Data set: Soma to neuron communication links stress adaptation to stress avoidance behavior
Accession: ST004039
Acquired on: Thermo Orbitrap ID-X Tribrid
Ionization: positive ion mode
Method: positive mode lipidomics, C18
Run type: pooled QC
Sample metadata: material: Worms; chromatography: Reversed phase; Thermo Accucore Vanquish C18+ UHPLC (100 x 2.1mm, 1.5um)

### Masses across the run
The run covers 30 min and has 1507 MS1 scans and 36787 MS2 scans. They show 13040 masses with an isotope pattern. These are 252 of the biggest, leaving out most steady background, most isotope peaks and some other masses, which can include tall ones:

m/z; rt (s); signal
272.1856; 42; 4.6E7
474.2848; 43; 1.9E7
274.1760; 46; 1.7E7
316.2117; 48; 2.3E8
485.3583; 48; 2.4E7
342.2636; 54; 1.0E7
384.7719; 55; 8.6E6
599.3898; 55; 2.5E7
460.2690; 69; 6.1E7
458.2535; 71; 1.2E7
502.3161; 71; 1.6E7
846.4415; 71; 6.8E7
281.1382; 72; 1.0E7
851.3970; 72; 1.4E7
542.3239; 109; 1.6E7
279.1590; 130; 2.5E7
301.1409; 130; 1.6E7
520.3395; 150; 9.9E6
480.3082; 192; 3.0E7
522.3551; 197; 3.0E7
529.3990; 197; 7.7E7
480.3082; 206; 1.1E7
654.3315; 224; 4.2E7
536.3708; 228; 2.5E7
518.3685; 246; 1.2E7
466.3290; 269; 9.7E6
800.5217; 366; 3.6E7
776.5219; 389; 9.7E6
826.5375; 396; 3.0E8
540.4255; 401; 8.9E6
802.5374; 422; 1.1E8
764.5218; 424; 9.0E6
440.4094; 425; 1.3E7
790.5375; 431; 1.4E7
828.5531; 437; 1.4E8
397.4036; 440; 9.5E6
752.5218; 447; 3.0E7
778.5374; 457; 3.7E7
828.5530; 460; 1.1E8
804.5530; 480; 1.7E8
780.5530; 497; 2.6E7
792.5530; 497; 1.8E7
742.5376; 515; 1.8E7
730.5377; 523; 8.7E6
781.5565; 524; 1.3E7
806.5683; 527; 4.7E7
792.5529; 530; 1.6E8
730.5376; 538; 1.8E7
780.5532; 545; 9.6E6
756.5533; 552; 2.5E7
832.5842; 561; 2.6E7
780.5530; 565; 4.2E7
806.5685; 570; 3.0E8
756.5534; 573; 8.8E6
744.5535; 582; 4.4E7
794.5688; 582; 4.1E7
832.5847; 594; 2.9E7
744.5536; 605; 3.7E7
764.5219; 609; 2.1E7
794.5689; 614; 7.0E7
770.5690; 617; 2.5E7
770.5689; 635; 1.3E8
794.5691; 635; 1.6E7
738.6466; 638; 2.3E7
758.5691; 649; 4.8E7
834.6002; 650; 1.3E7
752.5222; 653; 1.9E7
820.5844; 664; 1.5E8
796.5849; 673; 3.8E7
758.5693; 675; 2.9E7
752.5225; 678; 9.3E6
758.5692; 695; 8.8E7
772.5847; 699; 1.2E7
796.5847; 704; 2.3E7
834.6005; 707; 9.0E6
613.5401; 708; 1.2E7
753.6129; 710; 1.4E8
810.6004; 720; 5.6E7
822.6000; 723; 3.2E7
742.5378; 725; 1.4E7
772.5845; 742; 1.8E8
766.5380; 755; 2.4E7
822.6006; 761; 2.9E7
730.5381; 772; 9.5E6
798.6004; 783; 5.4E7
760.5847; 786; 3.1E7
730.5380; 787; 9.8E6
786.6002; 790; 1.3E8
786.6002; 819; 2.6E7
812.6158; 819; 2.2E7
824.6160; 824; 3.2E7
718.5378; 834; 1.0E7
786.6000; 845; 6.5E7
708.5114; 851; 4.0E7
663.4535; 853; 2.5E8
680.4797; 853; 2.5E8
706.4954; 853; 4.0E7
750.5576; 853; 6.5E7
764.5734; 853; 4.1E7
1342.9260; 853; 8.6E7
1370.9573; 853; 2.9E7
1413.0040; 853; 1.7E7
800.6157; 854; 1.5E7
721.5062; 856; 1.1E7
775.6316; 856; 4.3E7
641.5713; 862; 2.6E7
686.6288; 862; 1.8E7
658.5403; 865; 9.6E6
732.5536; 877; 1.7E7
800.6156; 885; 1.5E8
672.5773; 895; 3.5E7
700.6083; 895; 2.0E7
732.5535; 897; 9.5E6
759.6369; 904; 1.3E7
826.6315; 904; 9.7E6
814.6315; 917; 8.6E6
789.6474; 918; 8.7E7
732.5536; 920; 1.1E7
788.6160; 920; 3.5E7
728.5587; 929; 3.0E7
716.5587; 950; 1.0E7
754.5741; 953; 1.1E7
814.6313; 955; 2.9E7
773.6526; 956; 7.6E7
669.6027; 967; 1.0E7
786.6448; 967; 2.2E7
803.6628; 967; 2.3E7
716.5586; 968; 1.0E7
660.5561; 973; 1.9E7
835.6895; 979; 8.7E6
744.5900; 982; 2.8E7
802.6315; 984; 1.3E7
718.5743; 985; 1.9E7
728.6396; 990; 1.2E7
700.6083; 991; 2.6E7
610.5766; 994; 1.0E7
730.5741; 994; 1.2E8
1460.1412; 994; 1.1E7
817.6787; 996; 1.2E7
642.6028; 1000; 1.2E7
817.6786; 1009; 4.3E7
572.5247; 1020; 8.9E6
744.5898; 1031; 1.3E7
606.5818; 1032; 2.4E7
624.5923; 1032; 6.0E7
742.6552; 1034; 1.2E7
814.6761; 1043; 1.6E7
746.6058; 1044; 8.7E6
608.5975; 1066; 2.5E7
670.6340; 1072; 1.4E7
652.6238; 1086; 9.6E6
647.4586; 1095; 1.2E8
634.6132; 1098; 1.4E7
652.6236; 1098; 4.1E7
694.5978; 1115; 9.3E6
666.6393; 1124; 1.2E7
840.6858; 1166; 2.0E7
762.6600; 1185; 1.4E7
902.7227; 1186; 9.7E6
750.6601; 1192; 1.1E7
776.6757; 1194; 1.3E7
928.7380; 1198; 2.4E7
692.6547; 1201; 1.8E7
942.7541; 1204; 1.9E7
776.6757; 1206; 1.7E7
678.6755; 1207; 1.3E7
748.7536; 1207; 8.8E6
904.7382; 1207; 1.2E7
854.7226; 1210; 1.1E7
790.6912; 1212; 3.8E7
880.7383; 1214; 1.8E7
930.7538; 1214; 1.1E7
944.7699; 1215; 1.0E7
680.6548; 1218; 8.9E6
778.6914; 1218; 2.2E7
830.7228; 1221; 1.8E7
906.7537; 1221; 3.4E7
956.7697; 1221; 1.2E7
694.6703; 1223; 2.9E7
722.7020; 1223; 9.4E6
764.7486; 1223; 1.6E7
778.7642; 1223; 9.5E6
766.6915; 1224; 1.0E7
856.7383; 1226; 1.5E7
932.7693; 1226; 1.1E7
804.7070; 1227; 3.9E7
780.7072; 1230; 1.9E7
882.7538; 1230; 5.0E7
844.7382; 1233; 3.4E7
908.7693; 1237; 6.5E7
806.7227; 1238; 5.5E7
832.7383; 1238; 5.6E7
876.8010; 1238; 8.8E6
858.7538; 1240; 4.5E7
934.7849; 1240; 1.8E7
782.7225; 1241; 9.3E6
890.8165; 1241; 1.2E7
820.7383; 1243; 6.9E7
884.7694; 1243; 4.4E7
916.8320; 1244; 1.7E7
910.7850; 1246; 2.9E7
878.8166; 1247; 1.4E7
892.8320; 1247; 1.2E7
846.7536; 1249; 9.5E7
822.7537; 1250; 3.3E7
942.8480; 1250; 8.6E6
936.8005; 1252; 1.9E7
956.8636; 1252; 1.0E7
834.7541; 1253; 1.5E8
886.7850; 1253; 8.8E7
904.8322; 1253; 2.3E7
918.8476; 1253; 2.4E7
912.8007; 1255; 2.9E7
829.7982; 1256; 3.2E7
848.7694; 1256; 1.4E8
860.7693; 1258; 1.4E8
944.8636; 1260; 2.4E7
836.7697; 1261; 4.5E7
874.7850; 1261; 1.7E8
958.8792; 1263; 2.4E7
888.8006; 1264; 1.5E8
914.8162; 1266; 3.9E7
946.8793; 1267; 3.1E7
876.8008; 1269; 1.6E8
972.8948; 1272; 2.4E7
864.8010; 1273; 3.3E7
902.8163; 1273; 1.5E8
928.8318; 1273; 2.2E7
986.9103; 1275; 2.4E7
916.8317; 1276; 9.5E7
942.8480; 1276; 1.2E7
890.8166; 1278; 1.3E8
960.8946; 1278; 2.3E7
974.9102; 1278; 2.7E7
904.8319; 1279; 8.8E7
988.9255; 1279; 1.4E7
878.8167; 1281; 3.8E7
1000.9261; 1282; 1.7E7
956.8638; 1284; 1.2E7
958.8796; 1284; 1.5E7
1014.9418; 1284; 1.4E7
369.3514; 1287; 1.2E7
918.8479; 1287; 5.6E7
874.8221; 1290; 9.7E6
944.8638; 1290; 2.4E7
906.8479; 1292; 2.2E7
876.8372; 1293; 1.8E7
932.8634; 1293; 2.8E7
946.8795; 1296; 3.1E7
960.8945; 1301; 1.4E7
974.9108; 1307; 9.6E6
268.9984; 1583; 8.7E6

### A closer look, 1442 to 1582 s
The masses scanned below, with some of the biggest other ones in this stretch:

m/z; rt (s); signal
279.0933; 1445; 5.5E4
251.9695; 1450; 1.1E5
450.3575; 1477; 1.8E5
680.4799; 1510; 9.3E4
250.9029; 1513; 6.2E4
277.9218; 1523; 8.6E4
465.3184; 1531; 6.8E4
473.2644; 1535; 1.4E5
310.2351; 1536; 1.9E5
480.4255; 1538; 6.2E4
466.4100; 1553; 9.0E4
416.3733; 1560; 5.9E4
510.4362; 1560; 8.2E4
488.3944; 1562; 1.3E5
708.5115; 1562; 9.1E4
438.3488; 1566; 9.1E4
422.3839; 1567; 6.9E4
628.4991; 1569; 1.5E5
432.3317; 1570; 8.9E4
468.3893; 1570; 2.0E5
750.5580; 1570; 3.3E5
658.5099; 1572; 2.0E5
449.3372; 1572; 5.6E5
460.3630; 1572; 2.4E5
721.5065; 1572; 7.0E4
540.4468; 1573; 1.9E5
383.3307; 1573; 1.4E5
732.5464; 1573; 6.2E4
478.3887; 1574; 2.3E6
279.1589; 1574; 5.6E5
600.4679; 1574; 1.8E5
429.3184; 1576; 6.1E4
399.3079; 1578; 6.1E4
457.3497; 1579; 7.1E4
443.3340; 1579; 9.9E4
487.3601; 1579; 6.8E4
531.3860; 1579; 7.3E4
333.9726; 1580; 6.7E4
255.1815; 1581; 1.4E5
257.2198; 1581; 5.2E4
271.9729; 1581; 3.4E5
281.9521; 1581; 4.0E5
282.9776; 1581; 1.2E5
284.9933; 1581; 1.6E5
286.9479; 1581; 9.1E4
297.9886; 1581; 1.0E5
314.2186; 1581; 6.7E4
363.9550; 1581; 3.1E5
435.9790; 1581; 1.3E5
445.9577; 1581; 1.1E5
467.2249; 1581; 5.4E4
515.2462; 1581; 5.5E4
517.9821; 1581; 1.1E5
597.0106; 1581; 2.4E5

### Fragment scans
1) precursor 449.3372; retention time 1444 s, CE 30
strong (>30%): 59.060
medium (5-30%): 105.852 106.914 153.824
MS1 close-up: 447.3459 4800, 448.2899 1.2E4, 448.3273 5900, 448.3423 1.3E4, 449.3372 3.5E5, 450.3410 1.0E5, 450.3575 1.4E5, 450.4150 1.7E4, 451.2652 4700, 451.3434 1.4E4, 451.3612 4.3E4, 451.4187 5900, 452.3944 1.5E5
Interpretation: Tentative composition C26H45N2O4+.
Peak formulas, by exact mass:
  m/z 59.060 C2H7N2+

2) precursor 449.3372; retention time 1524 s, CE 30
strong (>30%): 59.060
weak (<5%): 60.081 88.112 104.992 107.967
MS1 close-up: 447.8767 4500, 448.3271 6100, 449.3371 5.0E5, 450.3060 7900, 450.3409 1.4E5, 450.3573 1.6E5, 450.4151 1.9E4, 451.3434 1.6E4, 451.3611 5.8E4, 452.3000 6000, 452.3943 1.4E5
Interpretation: Tentative composition C26H45N2O4+.
Peak formulas, by exact mass:
  m/z 60.081 C3H10N+
  m/z 59.060 C2H7N2+

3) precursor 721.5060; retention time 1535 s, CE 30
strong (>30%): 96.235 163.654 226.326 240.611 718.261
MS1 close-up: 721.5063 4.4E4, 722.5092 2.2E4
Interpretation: Tentative composition C36H74NaO12+. This ion alone may not settle the call. Some main peaks are unassigned, so the spectrum may be mixed.

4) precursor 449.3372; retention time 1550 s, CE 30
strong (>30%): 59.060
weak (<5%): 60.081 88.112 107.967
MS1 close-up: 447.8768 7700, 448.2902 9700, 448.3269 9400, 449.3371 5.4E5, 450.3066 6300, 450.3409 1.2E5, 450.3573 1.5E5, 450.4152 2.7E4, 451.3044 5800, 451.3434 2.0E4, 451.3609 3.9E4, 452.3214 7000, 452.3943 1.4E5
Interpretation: Tentative composition C26H45N2O4+. A better scan would help confirm this.
Peak formulas, by exact mass:
  m/z 59.060 C2H7N2+

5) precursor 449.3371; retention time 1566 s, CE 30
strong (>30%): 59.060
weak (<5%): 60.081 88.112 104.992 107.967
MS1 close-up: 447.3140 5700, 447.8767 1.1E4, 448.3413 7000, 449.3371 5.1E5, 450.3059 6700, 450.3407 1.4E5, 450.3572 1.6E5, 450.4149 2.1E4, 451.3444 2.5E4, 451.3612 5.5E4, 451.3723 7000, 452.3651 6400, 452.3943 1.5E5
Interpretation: Tentative composition C26H45N2O4+.
Peak formulas, by exact mass:
  m/z 59.060 C2H7N2+

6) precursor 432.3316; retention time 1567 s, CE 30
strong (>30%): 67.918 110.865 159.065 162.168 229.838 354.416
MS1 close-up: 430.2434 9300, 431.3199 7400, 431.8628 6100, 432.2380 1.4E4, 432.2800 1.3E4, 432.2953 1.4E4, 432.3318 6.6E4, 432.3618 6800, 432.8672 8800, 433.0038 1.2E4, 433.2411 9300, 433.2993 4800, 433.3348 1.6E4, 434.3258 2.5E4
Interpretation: The ion is C23H46NO6+. A better scan would help confirm this. Some main peaks are unassigned, so the spectrum may be mixed. The spectrum may be mixed.

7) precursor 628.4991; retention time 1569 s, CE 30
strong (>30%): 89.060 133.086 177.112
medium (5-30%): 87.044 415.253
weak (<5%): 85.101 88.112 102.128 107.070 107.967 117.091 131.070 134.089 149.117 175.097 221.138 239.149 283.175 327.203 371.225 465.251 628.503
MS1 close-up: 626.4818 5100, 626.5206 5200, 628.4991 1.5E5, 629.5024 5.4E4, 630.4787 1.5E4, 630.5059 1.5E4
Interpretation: [M+NH4]+ of C32H66O10; a weak lead is CCCCCCCCCCCCCCOCCOCCOCCOCCOCCOCCOCCOCCOCCO or something close to it. Class: Organooxygen compounds.
Peak formulas, by exact mass:
  m/z 628.503 C32H70NO10+ precursor
  m/z 415.253 C18H39O10+
  m/z 221.138 C10H21O5+
  m/z 177.112 C8H17O4+
  m/z 133.086 C6H13O3+
  m/z 89.060 C4H9O2+
  m/z 87.044 C4H7O2+

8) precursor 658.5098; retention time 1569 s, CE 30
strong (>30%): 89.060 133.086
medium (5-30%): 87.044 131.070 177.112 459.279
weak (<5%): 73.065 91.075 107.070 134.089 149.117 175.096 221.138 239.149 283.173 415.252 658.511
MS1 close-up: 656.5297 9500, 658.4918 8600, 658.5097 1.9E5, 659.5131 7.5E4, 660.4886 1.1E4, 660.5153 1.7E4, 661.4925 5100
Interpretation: C33H72NO11+; most likely C33H68O11 as [M+NH4]+. No structure assigned. Class: Organooxygen compounds.
Peak formulas, by exact mass:
  m/z 658.511 C33H72NO11+ precursor
  m/z 459.279 C20H43O11+
  m/z 221.138 C10H21O5+
  m/z 177.112 C8H17O4+
  m/z 133.086 C6H13O3+
  m/z 131.070 C6H11O3+
  m/z 89.060 C4H9O2+
  m/z 87.044 C4H7O2+
Structure candidates for C33H68O11 [M+NH4]+, most likely first:
  C13-Alcohol-10-ethoxylate, CCCCCCCCCCCCCOCCOCCOCCOCCOCCOCCOCCOCCOCCOCCO (0.23)
  CCCCCCCCCCCC(C)OCCOCCOCCOCCOCCOCCOCCOCCOCCOCCO (0.20)
  CC(C)CCCCCCCCCCOCCOCCOCCOCCOCCOCCOCCOCCOCCOCCO (0.05)
  something else (0.52)

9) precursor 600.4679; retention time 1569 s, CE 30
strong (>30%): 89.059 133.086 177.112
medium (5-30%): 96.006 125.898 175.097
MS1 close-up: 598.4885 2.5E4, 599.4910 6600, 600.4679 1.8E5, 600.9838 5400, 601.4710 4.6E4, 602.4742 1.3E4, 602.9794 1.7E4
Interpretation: Likely Polidocanol, CCCCCCCCCCCCOCCOCCOCCOCCOCCOCCOCCOCCOCCO or a close isomer (C30H62O10, [M+NH4]+). Class: Organooxygen compounds.
Peak formulas, by exact mass:
  m/z 177.112 C8H17O4+
  m/z 133.086 C6H13O3+
  m/z 89.059 C4H9O2+

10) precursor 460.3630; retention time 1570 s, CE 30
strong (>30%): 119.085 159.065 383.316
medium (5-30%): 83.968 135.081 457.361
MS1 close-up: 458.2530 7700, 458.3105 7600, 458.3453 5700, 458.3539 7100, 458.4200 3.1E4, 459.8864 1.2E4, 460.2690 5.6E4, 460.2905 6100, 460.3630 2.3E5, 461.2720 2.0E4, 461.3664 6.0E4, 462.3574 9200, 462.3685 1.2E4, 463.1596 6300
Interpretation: Tentative composition C25H50NO6+.
Peak formulas, by exact mass:
  m/z 383.316 C23H43O4+ (loss of C2H7NO2)
  m/z 159.065 C7H11O4+
  m/z 135.081 C9H11O+
  m/z 119.085 C9H11+

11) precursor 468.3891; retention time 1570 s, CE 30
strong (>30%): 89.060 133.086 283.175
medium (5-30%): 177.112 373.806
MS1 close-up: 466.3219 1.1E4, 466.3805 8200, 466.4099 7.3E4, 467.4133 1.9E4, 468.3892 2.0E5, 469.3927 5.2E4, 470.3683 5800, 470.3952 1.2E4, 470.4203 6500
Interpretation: C24H54NO7+; most likely C24H50O7 as [M+NH4]+. No structure assigned. Class: Organooxygen compounds.
Peak formulas, by exact mass:
  m/z 283.175 C12H27O7+
Structure candidates for C24H50O7 [M+NH4]+, most likely first:
  Hexaethylene glycol monododecyl ether, CCCCCCCCCCCCOCCOCCOCCOCCOCCOCCO (0.14)
  CCCCCCCCCCC(C)OCCOCCOCCOCCOCCOCCO (in silico) (0.10)
  CC(C)CC(C)CC(CC(C)C)OCCOCCOCCOCCOCCOCCO (0.05)
  something else (0.71)

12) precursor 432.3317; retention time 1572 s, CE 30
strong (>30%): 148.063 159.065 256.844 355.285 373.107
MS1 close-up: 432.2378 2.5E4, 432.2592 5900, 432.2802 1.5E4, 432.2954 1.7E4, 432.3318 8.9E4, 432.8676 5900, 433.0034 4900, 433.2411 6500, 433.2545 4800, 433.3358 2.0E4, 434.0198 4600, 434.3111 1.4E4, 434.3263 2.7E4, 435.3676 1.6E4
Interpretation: The ion is C23H46NO6+. A better scan would help confirm this. Some main peaks are unassigned, so the spectrum may be mixed.

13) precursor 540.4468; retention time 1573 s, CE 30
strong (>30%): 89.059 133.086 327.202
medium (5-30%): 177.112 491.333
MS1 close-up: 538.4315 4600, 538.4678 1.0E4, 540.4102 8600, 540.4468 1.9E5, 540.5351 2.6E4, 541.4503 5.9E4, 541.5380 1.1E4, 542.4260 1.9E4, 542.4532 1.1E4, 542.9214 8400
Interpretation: [M+NH4]+ of C28H58O8; a weak lead is CCCCCCCCCCCCCCOCCOCCOCCOCCOCCOCCOCCO or something close to it. Class: Organooxygen compounds.

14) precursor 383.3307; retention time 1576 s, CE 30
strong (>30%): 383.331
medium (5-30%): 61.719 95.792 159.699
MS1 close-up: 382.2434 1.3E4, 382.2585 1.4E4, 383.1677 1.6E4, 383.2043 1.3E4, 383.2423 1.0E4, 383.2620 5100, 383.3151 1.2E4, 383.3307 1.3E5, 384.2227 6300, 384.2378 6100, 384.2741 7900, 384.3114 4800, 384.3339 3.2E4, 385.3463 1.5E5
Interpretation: Tentative composition C27H43O+. A better scan would help confirm this.

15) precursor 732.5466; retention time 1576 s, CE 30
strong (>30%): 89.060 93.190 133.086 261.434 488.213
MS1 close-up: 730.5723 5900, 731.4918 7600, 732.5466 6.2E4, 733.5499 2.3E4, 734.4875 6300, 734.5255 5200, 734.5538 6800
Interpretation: C36H78NO13+; most likely C36H74O13 as [M+NH4]+. No structure assigned.
Peak formulas, by exact mass:
  m/z 133.086 C6H13O3+
  m/z 89.060 C4H9O2+
Structure candidates for C36H74O13 [M+NH4]+, most likely first:
  CCCCCCCCCCCCOCCOCCOCCOCCOCCOCCOCCOCCOCCOCCOCCOCCO (0.26)
  CCCCCCOCCOCCOCCOCCOCCOCCOCCOCCOCCOCCOCCOCCOCCCCCC (0.03)
  CCCCCCCOCCOCCOCCOCCOCCOCCOCCOCCOCCOCCOCCOCCOCCCCC (0.03)
  something else (0.68)

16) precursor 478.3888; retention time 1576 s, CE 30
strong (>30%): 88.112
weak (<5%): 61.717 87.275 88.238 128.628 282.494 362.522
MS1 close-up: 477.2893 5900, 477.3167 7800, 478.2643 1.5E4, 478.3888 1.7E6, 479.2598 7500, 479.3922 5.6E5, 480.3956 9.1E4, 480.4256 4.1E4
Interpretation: The ion is C29H52NO4+. Class: Steroids and steroid derivatives. A better scan would help confirm this.
Peak formulas, by exact mass:
  m/z 88.112 C5H14N+

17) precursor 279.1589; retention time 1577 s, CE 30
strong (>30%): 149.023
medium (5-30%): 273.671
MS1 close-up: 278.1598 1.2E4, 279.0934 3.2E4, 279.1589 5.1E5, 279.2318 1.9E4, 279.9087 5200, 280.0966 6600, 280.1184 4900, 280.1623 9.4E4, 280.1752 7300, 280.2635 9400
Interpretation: The ion is C16H23O4+. Class: Benzene and substituted derivatives. A better scan would help confirm this.
Peak formulas, by exact mass:
  m/z 149.023 C8H5O3+
Structure candidates for C16H22O4 [M+H]+, most likely first:
  Dibutyl phthalate, CCCCOC(=O)c1ccccc1C(=O)OCCCC (0.23)
  Diisobutyl phthalate, CC(C)COC(=O)c1ccccc1C(=O)OCC(C)C (0.04)
  Octyl hydrogen phthalate, CCCCCCCCOC(=O)c1ccccc1C(=O)O (0.04)
  something else (0.69)

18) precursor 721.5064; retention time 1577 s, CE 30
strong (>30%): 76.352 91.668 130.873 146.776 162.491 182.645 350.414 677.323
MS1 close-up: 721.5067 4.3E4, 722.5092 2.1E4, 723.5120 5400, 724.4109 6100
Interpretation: Tentative composition C36H74NaO12+. This ion alone may not settle the call. Some main peaks are unassigned, so the spectrum may be mixed.

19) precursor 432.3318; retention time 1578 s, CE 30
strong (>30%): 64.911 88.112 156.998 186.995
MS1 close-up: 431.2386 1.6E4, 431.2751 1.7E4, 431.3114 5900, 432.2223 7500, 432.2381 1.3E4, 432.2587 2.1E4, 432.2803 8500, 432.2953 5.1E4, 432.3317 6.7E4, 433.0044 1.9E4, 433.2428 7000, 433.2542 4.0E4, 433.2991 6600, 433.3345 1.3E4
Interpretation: The ion is C23H46NO6+. A better scan would help confirm this. Some main peaks are unassigned, so the spectrum may be mixed. The spectrum may be mixed.

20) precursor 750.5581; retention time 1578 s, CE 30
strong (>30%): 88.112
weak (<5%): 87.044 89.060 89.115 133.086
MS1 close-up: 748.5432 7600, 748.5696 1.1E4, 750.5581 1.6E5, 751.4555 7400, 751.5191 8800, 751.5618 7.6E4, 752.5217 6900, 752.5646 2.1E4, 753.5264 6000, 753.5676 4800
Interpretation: Low-mass fragments fit 88.112 C5H14N+. Formula candidates: C47H77NO4P+, score 0.32.

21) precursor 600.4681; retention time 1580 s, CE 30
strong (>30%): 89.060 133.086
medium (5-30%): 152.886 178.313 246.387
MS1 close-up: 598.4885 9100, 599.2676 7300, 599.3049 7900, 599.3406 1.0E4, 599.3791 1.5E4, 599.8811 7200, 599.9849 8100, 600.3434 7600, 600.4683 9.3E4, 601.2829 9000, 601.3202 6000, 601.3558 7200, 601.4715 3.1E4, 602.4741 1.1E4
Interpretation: Likely Polidocanol, CCCCCCCCCCCCOCCOCCOCCOCCOCCOCCOCCOCCOCCO or a close isomer (C30H62O10, [M+NH4]+). Class: Organooxygen compounds.
Peak formulas, by exact mass:
  m/z 133.086 C6H13O3+
  m/z 89.060 C4H9O2+
Structure candidates for C30H62O10 [M+NH4]+, most likely first:
  Polidocanol, CCCCCCCCCCCCOCCOCCOCCOCCOCCOCCOCCOCCOCCO (0.32)
  something else (0.68)

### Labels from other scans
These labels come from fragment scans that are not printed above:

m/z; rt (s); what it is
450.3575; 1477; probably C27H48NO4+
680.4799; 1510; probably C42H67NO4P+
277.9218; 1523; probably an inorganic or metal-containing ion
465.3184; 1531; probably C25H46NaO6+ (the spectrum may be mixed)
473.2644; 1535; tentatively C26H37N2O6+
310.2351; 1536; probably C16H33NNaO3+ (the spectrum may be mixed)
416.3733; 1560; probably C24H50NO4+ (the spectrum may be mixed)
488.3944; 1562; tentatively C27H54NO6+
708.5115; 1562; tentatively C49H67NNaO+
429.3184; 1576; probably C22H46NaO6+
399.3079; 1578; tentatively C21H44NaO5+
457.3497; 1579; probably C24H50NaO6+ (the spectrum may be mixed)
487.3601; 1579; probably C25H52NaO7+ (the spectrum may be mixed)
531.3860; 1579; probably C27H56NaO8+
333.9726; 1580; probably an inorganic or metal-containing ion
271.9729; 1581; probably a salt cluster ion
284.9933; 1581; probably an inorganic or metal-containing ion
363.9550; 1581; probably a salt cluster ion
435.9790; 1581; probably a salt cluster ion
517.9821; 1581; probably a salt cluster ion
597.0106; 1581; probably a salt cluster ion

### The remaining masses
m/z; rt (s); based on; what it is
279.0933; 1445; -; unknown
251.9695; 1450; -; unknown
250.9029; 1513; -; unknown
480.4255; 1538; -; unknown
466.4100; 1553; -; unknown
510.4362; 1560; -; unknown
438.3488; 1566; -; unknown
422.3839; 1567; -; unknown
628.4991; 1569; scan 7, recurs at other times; tentatively CCCCCCCCCCCCCCOCCOCCOCCOCCOCCOCCOCCOCCOCCO or an isomer, C32H66O10 [M+NH4]+, usually a lab contaminant (perhaps background, or a peak's tail)
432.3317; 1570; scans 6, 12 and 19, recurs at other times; probably C23H46NO6+ (the spectrum may be mixed) (perhaps background, or a peak's tail)
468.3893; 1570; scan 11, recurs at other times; probably C24H50O7 [M+NH4]+ (perhaps background, or a peak's tail)
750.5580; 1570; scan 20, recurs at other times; unknown (perhaps background, or a peak's tail)
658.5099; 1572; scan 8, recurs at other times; probably C33H68O11 [M+NH4]+ (perhaps background, or a peak's tail)
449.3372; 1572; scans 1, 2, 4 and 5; tentatively C26H45N2O4+
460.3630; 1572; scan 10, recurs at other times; tentatively C25H50NO6+ (perhaps background, or a peak's tail)
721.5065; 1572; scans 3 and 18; tentatively C36H74NaO12+ (the spectrum may be mixed)
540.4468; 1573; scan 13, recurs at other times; tentatively CCCCCCCCCCCCCCOCCOCCOCCOCCOCCOCCOCCO or an isomer, C28H58O8 [M+NH4]+, usually a lab contaminant (perhaps background, or a peak's tail)
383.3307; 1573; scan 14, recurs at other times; tentatively C27H43O+ (perhaps background, or a peak's tail)
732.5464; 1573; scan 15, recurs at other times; probably C36H74O13 [M+NH4]+ (perhaps background, or a peak's tail)
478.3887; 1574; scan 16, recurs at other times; probably C29H52NO4+ (perhaps background, or a peak's tail)
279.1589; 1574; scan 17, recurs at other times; probably C16H23O4+ (perhaps background, or a peak's tail)
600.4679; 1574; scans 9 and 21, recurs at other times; likely Polidocanol or an isomer, C30H62O10 [M+NH4]+, usually a lab contaminant (perhaps background, or a peak's tail)
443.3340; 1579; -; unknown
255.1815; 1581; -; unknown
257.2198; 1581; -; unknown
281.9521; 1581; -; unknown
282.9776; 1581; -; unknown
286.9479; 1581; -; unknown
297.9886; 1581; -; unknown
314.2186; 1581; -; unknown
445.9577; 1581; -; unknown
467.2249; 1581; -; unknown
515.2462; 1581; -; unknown